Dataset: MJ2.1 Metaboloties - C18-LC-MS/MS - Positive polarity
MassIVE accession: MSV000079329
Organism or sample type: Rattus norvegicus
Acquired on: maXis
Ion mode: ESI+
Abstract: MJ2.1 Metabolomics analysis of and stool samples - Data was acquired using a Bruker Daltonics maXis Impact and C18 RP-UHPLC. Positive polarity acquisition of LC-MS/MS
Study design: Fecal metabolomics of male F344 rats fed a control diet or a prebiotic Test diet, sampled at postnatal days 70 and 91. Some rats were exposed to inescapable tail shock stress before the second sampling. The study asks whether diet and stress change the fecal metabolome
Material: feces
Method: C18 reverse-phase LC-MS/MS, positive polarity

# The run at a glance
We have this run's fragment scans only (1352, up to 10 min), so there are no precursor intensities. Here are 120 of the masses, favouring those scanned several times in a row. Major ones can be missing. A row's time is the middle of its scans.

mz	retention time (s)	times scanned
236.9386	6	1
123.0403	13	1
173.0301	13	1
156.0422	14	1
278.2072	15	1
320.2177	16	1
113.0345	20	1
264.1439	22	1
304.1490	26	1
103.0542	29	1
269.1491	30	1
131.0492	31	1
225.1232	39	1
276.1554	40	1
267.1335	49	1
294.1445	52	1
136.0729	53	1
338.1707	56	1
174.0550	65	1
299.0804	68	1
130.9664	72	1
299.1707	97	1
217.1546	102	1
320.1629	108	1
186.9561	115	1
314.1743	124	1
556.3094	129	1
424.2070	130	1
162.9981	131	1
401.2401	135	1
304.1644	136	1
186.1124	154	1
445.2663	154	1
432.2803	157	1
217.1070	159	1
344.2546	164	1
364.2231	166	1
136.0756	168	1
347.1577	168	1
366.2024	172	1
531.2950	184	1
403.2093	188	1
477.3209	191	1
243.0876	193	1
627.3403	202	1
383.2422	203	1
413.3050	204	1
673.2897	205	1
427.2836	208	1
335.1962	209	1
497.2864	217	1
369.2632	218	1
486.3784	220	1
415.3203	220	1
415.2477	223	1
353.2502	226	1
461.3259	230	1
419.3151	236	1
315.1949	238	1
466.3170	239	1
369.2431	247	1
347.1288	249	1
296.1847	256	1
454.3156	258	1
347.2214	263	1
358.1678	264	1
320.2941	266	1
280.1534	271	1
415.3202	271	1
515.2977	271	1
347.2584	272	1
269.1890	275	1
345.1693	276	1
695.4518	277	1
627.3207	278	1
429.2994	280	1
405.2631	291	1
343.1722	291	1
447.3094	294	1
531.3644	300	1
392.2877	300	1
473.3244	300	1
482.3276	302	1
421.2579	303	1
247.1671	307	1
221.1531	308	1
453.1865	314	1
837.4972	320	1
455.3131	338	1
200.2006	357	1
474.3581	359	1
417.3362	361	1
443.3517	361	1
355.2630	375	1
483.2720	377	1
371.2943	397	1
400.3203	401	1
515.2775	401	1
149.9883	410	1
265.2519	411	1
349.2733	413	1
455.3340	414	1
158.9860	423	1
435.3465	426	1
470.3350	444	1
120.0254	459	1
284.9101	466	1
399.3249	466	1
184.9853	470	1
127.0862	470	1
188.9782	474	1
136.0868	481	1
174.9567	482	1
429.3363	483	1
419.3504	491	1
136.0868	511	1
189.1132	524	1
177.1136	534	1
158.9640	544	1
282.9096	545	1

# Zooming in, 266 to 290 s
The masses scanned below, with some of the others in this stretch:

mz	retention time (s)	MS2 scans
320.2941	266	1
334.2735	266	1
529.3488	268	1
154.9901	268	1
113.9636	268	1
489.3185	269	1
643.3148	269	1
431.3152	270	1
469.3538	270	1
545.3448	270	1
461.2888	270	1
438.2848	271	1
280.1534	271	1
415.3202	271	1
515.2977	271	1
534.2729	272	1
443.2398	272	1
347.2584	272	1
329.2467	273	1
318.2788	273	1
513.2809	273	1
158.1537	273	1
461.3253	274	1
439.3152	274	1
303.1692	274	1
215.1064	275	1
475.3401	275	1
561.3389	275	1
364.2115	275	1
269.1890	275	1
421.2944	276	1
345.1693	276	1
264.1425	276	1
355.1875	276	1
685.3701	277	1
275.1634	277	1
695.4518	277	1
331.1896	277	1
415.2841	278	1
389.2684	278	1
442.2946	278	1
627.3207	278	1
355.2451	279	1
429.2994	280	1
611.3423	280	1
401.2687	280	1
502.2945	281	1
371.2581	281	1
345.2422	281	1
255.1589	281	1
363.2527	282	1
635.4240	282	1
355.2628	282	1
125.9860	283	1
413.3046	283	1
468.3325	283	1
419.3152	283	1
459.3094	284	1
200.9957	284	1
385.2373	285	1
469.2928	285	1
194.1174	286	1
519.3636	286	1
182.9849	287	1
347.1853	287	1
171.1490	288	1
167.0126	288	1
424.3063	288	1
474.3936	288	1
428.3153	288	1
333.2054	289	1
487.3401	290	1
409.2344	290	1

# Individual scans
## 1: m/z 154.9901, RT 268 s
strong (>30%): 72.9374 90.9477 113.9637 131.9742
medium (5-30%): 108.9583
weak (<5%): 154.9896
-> Likely inorganic or metal-containing ion. (p = 0.80)

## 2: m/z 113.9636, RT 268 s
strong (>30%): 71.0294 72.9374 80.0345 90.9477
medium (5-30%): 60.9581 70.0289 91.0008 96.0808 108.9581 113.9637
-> No confident match or formula.

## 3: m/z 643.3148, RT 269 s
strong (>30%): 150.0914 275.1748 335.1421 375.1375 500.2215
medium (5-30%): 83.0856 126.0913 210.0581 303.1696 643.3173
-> C33H47N4O7S+; most likely C33H46N4O7S as [M+H]+. No structure assigned. (p = 0.77).
Peaks:
643.3173 C33H47N4O7S+ precursor
500.2215 C26H34N3O5S+ (loss of C7H13NO2)
375.1375 C19H23N2O4S+
303.1696 C17H23N2O3+
275.1748 C16H23N2O2+
210.0581 C10H12NO2S+
150.0914 C9H12NO+
126.0913 C7H12NO+
83.0856 C6H11+

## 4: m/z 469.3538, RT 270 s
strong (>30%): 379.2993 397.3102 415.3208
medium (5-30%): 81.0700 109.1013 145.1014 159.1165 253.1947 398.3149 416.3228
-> C27H49O6+; most likely C27H48O6 as [M+H]+. No structure assigned. (p = 0.87).
Peaks:
415.3208 C27H43O3+ (loss of 3 H2O)
397.3102 C27H41O2+
379.2993 C27H39O+
253.1947 C19H25+
159.1165 C12H15+
145.1014 C11H13+
109.1013 C8H13+
81.0700 C6H9+

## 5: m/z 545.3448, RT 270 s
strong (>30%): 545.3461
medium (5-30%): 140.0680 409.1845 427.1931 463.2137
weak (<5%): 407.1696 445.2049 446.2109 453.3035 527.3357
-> Ion formula probably C30H50NaO7+.

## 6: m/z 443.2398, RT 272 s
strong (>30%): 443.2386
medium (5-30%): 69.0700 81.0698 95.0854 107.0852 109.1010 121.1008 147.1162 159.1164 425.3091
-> Ion formula probably C24H36NaO6+. (p = 0.54).
Peaks:
443.2386 C24H36NaO6+ precursor
159.1164 C12H15+
147.1162 C11H15+
121.1008 C9H13+
109.1010 C8H13+
107.0852 C8H11+
95.0854 C7H11+
81.0698 C6H9+
69.0700 C5H9+

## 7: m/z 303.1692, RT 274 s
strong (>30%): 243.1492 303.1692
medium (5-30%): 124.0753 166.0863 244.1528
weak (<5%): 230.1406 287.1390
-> Tentatively CCC1=C(C)C(=O)NC1=Cc1[nH]c(C)c(CCC(=O)O)c1C or a related isomer (C17H22N2O3, [M+H]+). (p = 0.52). Likely class: Tetrapyrroles and derivatives.
Peaks:
303.1692 C17H23N2O3+ precursor
287.1390 C16H19N2O3+ (loss of CH4)
243.1492 C15H19N2O+ (loss of C2H4O2)
166.0863 C9H12NO2+ (loss of C8H11NO)
124.0753 C7H10NO+ (loss of C10H13NO2)
Structure candidates for C17H22N2O3 [M+H]+, most likely first:
29% CCC1=C(C)C(=O)NC1=Cc1[nH]c(C)c(CCC(=O)O)c1C
5% CCC1=C(CC)C(=Cc2[nH]cc(CCC(=O)O)c2C)NC1=O
4% CCC1=C(C)C(=O)NC1=Cc1cc(C)c(CCCC(=O)O)[nH]1
62% something else

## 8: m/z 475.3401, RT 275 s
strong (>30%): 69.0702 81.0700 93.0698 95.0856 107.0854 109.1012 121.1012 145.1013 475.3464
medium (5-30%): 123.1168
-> Ranked ion formulas (unconfirmed): C29H47O5+ 0.48. Low-mass fragments fit 145.1013 C11H13+, 123.1168 C9H15+, 121.1012 C9H13+, 109.1012 C8H13+, 107.0854 C8H11+, 95.0856 C7H11+, 93.0698 C7H9+, 81.0700 C6H9+, 69.0702 C5H9+.

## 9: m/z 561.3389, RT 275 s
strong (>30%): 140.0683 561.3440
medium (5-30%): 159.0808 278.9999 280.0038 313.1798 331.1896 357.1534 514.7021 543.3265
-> Ion formula probably C32H49O8+. A better scan would help confirm this.

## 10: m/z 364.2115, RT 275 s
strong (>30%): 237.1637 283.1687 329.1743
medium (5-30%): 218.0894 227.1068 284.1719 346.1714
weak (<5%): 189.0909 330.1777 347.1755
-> C20H30NO5+; most likely C20H26O5 as [M+NH4]+. No structure assigned. (p = 0.98). Likely class: Prenol lipids.
Peaks:
329.1743 C20H25O4+ (loss of H2O + NH3)
283.1687 C19H23O2+
237.1637 C18H21+
189.0909 C12H13O2+ (loss of C8H17NO3)
Structure candidates for C20H26O5 [M+NH4]+, most likely first:
8% CC(C(=O)O)c1ccc2c(c1)C(O)CC1C(C)(C(=O)O)CCCC21C (in silico)
5% CC(CO)c1ccc2c(c1)C(=O)CC1C(C)(C(=O)O)CCC(O)C21C
87% something else

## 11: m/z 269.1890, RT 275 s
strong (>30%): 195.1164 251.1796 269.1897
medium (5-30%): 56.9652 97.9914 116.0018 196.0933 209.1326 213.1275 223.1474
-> Composition C19H25O+; not identified further. (p = 1.00).
Peaks:
269.1897 C19H25O+ precursor
251.1796 C19H23+ (loss of H2O)
223.1474 C17H19+ (loss of C2H6O)
213.1275 C15H17O+ (loss of C4H8)
209.1326 C16H17+ (loss of C3H8O)
195.1164 C15H15+ (loss of C4H10O)

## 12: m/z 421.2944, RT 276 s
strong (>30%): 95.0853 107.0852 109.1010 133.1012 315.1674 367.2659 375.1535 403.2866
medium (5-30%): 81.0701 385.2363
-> Composition C25H41O5+; not identified further. (p = 0.95).
Peaks:
403.2866 C25H39O4+ (loss of H2O)
133.1012 C10H13+
109.1010 C8H13+
107.0852 C8H11+
95.0853 C7H11+
81.0701 C6H9+

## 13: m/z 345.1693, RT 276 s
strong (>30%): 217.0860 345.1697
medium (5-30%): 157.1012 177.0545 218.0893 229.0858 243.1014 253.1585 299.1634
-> Composition C20H25O5+; not identified further. (p = 1.00). Likely class: Prenol lipids.
Peaks:
345.1697 C20H25O5+ precursor
299.1634 C19H23O3+ (loss of CH2O2)
253.1585 C18H21O+ (loss of C2H4O4)
243.1014 C15H15O3+ (loss of C5H10O2)
229.0858 C14H13O3+ (loss of C6H12O2)
217.0860 C13H13O3+ (loss of C7H12O2)
177.0545 C10H9O3+ (loss of C10H16O2)
157.1012 C12H13+ (loss of C8H12O5)

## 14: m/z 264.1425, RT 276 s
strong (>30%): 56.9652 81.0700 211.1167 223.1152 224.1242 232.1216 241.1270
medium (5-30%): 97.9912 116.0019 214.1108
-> Low-mass fragments fit 81.0700 C6H9+.

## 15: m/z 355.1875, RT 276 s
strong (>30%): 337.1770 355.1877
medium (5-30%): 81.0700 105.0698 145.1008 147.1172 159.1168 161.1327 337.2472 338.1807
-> C20H28NaO4+; most likely C20H28O4 as [M+Na]+. No structure assigned. (p = 0.95).
Peaks:
355.1877 C20H28NaO4+ precursor
337.1770 C20H26NaO3+ (loss of H2O)
161.1327 C12H17+ (loss of C8H11NaO4)
159.1168 C12H15+ (loss of C8H13NaO4)
147.1172 C11H15+
145.1008 C11H13+
105.0698 C8H9+
81.0700 C6H9+

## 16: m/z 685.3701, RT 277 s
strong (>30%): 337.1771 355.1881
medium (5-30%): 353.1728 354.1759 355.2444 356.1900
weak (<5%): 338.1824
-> Ranked ion formulas (unconfirmed): C37H53N2O10+ 0.10.

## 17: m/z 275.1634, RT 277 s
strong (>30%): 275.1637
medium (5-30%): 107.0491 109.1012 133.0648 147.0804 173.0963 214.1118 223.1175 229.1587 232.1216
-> Composition C17H23O3+; not identified further. (p = 0.95).
Peaks:
275.1637 C17H23O3+ precursor
229.1587 C16H21O+ (loss of CH2O2)
173.0963 C12H13O+ (loss of C5H10O2)
147.0804 C10H11O+ (loss of C7H12O2)
133.0648 C9H9O+ (loss of C8H14O2)
109.1012 C8H13+ (loss of C9H10O3)
107.0491 C7H7O+ (loss of C10H16O2)

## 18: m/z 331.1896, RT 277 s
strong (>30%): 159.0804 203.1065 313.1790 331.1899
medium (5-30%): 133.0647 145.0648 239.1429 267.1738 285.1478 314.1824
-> Composition C20H27O4+; not identified further. (p = 1.00). Likely class: Prenol lipids.
Peaks:
331.1899 C20H27O4+ precursor
313.1790 C20H25O3+ (loss of H2O)
285.1478 C18H21O3+ (loss of C2H6O)
267.1738 C19H23O+ (loss of CH2O2 + H2O)
239.1429 C17H19O+ (loss of C3H8O3)
203.1065 C13H15O2+ (loss of C7H12O2)
159.0804 C11H11O+ (loss of C9H16O3)
145.0648 C10H9O+ (loss of C10H18O3)
133.0647 C9H9O+ (loss of C11H18O3)

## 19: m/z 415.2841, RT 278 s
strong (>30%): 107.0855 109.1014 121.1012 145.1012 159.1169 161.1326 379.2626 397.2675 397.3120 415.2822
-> C24H40NaO4+; most likely C24H40O4 as [M+Na]+. No structure assigned. (p = 0.84). Likely class: Steroids and steroid derivatives.
Peaks:
415.2822 C24H40NaO4+ precursor
161.1326 C12H17+
159.1169 C12H15+
145.1012 C11H13+
121.1012 C9H13+
109.1014 C8H13+
107.0855 C8H11+
Structure candidates for C24H40O4 [M+Na]+, most likely first:
11% Isodeoxycholic acid, CC(CCC(=O)O)C1CCC2C3C(O)CC4CCCCC4(C)C3CC(O)C12C
7% Deoxycholic acid, CC(CCC(=O)O)C1CCC2C3CCC4CC(O)CCC4(C)C3CC(O)C12C
6% 3alpha,7alpha,12alpha-Trihydroxy-5beta-cholan-24-al, CC(CCC=O)C1CCC2C3C(O)CC4CC(O)CCC4(C)C3CC(O)C12C
5% CC(CCC(=O)O)C1CCC2C3CCC4CC(O)CCC4(C)C3C(O)CC12C
5% Avideoxycholic acid, CC(CCC(=O)O)C1C(O)CC2C3CCC4CC(O)CCC4(C)C3CCC21C
66% something else

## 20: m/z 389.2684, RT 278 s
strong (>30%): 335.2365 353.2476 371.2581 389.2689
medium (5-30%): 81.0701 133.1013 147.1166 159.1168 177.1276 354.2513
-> C24H37O4+; most likely C24H40O6 as [M+H-2H2O]+. No structure assigned. (p = 0.81). Likely class: Steroids and steroid derivatives.
Peaks:
389.2689 C24H37O4+ precursor
371.2581 C24H35O3+ (loss of H2O)
353.2476 C24H33O2+ (loss of 2 H2O)
335.2365 C24H31O+ (loss of 3 H2O)
177.1276 C12H17O+
159.1168 C12H15+
147.1166 C11H15+
133.1013 C10H13+
81.0701 C6H9+
Structure candidates, most likely first:
11% 3beta,7alpha,12alpha-Trihydroxychol-5-en-24-oic Acid, CC(CCC(=O)O)C1CCC2C3C(O)C=C4CC(O)CCC4(C)C3CC(O)C12C as [M+H-H2O]+
5% CC(CCC(=O)O)C1CCC2C3C(O)C(O)C4CC(O)CCC4(C)C3CC(O)C12C as [M+H-2H2O]+
4% CC(CCC(=O)O)C1CCC2C3C(=O)C(O)C4CC(O)CCC4(C)C3CCC12C as [M+H-H2O]+
80% something else

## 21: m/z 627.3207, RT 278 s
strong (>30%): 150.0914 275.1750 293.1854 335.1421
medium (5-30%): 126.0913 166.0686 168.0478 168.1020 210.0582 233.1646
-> Ion formula probably C33H47N4O6S+. (p = 0.81).
Peaks:
293.1854 C16H25N2O3+
275.1750 C16H23N2O2+
233.1646 C14H21N2O+
210.0582 C10H12NO2S+
168.1020 C9H14NO2+
168.0478 C8H10NOS+
166.0686 C9H12NS+
150.0914 C9H12NO+
126.0913 C7H12NO+

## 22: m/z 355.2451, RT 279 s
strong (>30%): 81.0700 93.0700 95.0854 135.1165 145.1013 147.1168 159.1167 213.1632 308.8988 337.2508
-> Low-mass fragments fit 159.1167 C12H15+, 147.1168 C11H15+, 145.1013 C11H13+, 135.1165 C10H15+, 95.0854 C7H11+, 93.0700 C7H9+, 81.0700 C6H9+.

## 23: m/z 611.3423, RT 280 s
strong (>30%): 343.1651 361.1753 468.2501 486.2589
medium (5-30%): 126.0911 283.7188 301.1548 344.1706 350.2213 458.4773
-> C33H47N4O7+; most likely C33H46N4O7 as [M+H]+. No structure assigned. (p = 0.88). Likely class: Tetrapyrroles and derivatives.
Peaks:
486.2589 C26H36N3O6+ (loss of C7H11NO)
468.2501 C26H34N3O5+ (loss of C7H13NO2)
361.1753 C19H25N2O5+
350.2213 C22H28N3O+
343.1651 C19H23N2O4+
301.1548 C17H21N2O3+
126.0911 C7H12NO+

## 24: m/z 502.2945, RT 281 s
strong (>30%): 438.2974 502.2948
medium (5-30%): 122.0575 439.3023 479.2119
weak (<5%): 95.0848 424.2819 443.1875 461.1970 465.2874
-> Ranked ion formulas (unconfirmed): C24H44N3O6S+ 0.08.

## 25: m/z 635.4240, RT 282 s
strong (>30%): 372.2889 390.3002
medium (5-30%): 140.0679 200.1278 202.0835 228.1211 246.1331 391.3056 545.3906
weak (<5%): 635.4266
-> Ranked ion formulas (unconfirmed): C33H60N2NaO8+ 0.36.

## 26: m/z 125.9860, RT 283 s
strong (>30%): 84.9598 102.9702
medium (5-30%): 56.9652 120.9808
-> Reads as calcium adduct ion (CaC3H4NO2+). (p = 0.65)

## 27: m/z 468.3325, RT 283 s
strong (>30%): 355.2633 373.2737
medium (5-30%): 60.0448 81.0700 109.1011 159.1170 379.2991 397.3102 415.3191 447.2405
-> C26H46NO6+; most likely C26H42O6 as [M+NH4]+. No structure assigned. (p = 0.83). Likely class: Steroids and steroid derivatives.
Peaks:
373.2737 C24H37O3+
355.2633 C24H35O2+
159.1170 C12H15+
109.1011 C8H13+
81.0700 C6H9+

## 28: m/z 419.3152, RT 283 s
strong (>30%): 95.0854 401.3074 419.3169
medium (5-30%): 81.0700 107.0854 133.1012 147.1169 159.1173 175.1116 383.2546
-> Ion formula probably C26H43O4+. (p = 0.87).
Peaks:
419.3169 C26H43O4+ precursor
401.3074 C26H41O3+ (loss of H2O)
175.1116 C12H15O+
159.1173 C12H15+
147.1169 C11H15+
133.1012 C10H13+
107.0854 C8H11+
95.0854 C7H11+
81.0700 C6H9+
Structure candidates for C26H42O4 [M+H]+, most likely first:
6% CCC1C(=O)C2C3CCC(C(C)CCC(=O)O)C3(C)CCC2C2(C)CCC(O)CC12
5% CCOC(=O)CCC(C)C1CCC2C3CC(=O)C4CC(O)CCC4(C)C3CCC12C (in silico)
3% Maxacalcitol, C=C1C(=CC=C2CCCC3(C)C2CCC3C(C)OCCC(C)(C)O)CC(O)CC1O
86% something else

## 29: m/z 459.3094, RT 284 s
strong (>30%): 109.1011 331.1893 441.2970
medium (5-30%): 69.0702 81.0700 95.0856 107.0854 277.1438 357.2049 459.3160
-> Composition C28H43O5+; not identified further. (p = 0.92).
Peaks:
459.3160 C28H43O5+ precursor
357.2049 C22H29O4+ (loss of C6H14O)
331.1893 C20H27O4+ (loss of C8H16O)
277.1438 C16H21O4+ (loss of C12H22O)
109.1011 C8H13+
107.0854 C8H11+
95.0856 C7H11+
81.0700 C6H9+
69.0702 C5H9+

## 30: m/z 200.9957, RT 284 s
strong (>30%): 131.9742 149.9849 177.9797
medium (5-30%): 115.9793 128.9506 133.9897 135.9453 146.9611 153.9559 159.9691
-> Likely inorganic or metal-containing ion. (p = 0.80)

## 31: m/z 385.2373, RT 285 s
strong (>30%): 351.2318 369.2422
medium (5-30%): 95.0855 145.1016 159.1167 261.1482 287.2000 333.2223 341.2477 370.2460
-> Ion formula probably C24H33O4+. (p = 0.87).
Peaks:
341.2477 C23H33O2+ (loss of CO2)
287.2000 C19H27O2+ (loss of C5H6O2)
261.1482 C16H21O3+ (loss of C8H12O)
159.1167 C12H15+
145.1016 C11H13+
95.0855 C7H11+

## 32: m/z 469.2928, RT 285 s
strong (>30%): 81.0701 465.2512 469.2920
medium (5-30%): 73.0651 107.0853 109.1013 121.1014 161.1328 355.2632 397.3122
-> Ion formula probably C27H42NaO5+. Another ion of the same compound would help confirm this. (p = 0.77).
Peaks:
469.2920 C27H42NaO5+ precursor
355.2632 C24H35O2+ (loss of C3H7NaO3)
161.1328 C12H17+
121.1014 C9H13+
109.1013 C8H13+
107.0853 C8H11+
81.0701 C6H9+
73.0651 C4H9O+

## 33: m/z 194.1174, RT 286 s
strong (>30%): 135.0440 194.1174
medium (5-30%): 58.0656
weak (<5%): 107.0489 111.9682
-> Tentatively (4-carboxyphenyl)methyl-trimethylazanium, C[N+](C)(C)Cc1ccc(C(=O)O)cc1 (C11H16NO2, [M]+). (p = 0.58).
Peaks:
194.1174 C11H16NO2+ precursor
135.0440 C8H7O2+ (loss of C3H9N)
107.0489 C7H7O+ (loss of C4H9NO)
58.0656 C3H8N+ (loss of C8H8O2)
Structure candidates for C11H16NO2 [M]+, most likely first:
58% (4-carboxyphenyl)methyl-trimethylazanium, C[N+](C)(C)Cc1ccc(C(=O)O)cc1
6% (3-carboxyphenyl)methyl-trimethylazanium, C[N+](C)(C)Cc1cccc(C(=O)O)c1
36% something else

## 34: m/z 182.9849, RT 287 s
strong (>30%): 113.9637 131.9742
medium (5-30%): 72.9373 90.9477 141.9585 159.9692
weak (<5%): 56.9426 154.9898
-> Likely inorganic or metal-containing ion. (p = 0.80)

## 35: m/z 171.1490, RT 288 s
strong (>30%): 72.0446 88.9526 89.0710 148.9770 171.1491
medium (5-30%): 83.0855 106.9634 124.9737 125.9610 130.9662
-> Composition C9H19N2O+; not identified further.

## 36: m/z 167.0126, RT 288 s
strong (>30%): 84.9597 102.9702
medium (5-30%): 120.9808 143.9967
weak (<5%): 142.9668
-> Likely inorganic or metal-containing ion. (p = 0.80)

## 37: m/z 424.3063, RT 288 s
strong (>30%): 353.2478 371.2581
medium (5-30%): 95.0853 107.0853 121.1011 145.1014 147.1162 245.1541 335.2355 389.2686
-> Likely CC(CCC(=O)O)C1CCC2C3C(=O)C(O)C4CC(O)CCC4(C)C3CCC12C or a close isomer (C24H38O5, [M+NH4]+). (p = 0.72). Likely class: Steroids and steroid derivatives.
Peaks:
389.2686 C24H37O4+ (loss of H2O + NH3)
371.2581 C24H35O3+ (loss of 2 H2O + NH3)
353.2478 C24H33O2+
335.2355 C24H31O+
147.1162 C11H15+
145.1014 C11H13+
121.1011 C9H13+
107.0853 C8H11+
95.0853 C7H11+
Structure candidates for C24H38O5 [M+NH4]+, most likely first:
14% CC(CCC(=O)O)C1CCC2C3C(=O)C(O)C4CC(O)CCC4(C)C3CCC12C
86% something else

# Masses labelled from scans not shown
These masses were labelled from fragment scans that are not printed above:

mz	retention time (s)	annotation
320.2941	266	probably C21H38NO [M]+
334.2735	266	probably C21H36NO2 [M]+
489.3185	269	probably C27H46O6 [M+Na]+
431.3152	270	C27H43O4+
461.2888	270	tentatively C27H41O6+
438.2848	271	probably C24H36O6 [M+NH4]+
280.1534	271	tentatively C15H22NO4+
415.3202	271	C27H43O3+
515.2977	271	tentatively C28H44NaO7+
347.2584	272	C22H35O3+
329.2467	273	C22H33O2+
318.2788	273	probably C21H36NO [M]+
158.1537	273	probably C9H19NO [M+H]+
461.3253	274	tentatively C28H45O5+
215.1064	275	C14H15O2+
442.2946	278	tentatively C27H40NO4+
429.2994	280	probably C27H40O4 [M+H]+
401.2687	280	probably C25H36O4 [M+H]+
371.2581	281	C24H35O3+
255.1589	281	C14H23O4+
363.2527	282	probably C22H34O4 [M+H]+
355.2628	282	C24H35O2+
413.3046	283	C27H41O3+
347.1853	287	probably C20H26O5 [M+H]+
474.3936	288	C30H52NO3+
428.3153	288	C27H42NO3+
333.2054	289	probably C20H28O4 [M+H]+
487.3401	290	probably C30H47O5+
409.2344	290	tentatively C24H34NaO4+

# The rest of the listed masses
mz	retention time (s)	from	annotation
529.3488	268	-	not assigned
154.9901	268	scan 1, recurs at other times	probably an inorganic or metal-containing ion (perhaps background, or a peak's tail)
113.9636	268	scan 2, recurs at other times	not assigned (perhaps background, or a peak's tail)
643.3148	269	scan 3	probably C33H46N4O7S [M+H]+
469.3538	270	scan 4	probably C27H48O6 [M+H]+
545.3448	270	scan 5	tentatively C30H50NaO7+
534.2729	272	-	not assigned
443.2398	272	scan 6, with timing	probably [M+Na]+ of the molecule that gives 438.2848 (C24H36O6)
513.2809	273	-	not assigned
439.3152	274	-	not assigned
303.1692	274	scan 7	tentatively CCC1=C(C)C(=O)NC1=Cc1[nH]c(C)c(CCC(=O)O)c1C or an isomer, C17H22N2O3 [M+H]+
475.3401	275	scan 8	not assigned
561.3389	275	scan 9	tentatively C32H49O8+
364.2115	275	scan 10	probably C20H26O5 [M+NH4]+
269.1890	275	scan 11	C19H25O+
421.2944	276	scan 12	C25H41O5+
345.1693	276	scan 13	C20H25O5+
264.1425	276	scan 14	not assigned
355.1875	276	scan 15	probably C20H28O4 [M+Na]+
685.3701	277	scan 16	not assigned
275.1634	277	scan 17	C17H23O3+
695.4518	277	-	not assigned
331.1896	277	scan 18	C20H27O4+
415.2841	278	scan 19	probably C24H40O4 [M+Na]+
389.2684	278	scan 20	probably C24H40O6 [M+H-2H2O]+
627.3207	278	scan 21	tentatively C33H47N4O6S+
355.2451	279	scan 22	not assigned
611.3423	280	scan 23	probably C33H46N4O7 [M+H]+
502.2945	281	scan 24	not assigned
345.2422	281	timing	probably [M+H-H2O]+ of the molecule that gives 363.2527 (C22H34O4)
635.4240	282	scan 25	not assigned
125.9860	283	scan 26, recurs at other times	probably a calcium adduct ion (perhaps background, or a peak's tail)
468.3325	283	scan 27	probably C26H42O6 [M+NH4]+
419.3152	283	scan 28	tentatively C26H43O4+
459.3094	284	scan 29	C28H43O5+
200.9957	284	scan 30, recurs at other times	probably an inorganic or metal-containing ion (perhaps background, or a peak's tail)
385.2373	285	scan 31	tentatively C24H33O4+
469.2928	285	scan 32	tentatively C27H42NaO5+
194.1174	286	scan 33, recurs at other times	tentatively (4-carboxyphenyl)methyl-trimethylazanium, C11H16NO2 [M]+, usually a lab contaminant (perhaps background, or a peak's tail)
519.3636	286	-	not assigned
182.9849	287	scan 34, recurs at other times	probably an inorganic or metal-containing ion (perhaps background, or a peak's tail)
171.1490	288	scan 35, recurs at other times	probably C9H19N2O+ (perhaps background, or a peak's tail)
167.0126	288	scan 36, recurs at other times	probably an inorganic or metal-containing ion (perhaps background, or a peak's tail)
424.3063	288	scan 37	likely CC(CCC(=O)O)C1CCC2C3C(=O)C(O)C4CC(O)CCC4(C)C3CCC12C or an isomer, C24H38O5 [M+NH4]+

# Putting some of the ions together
- At 271 s, 2 masses probably come from one molecule, C24H36O6: 438.2848 [M+NH4]+ and 443.2398 [M+Na]+.
- At 282 s, 2 masses probably come from one molecule, C22H34O4: 363.2527 [M+H]+ and 345.2422 [M+H-H2O]+.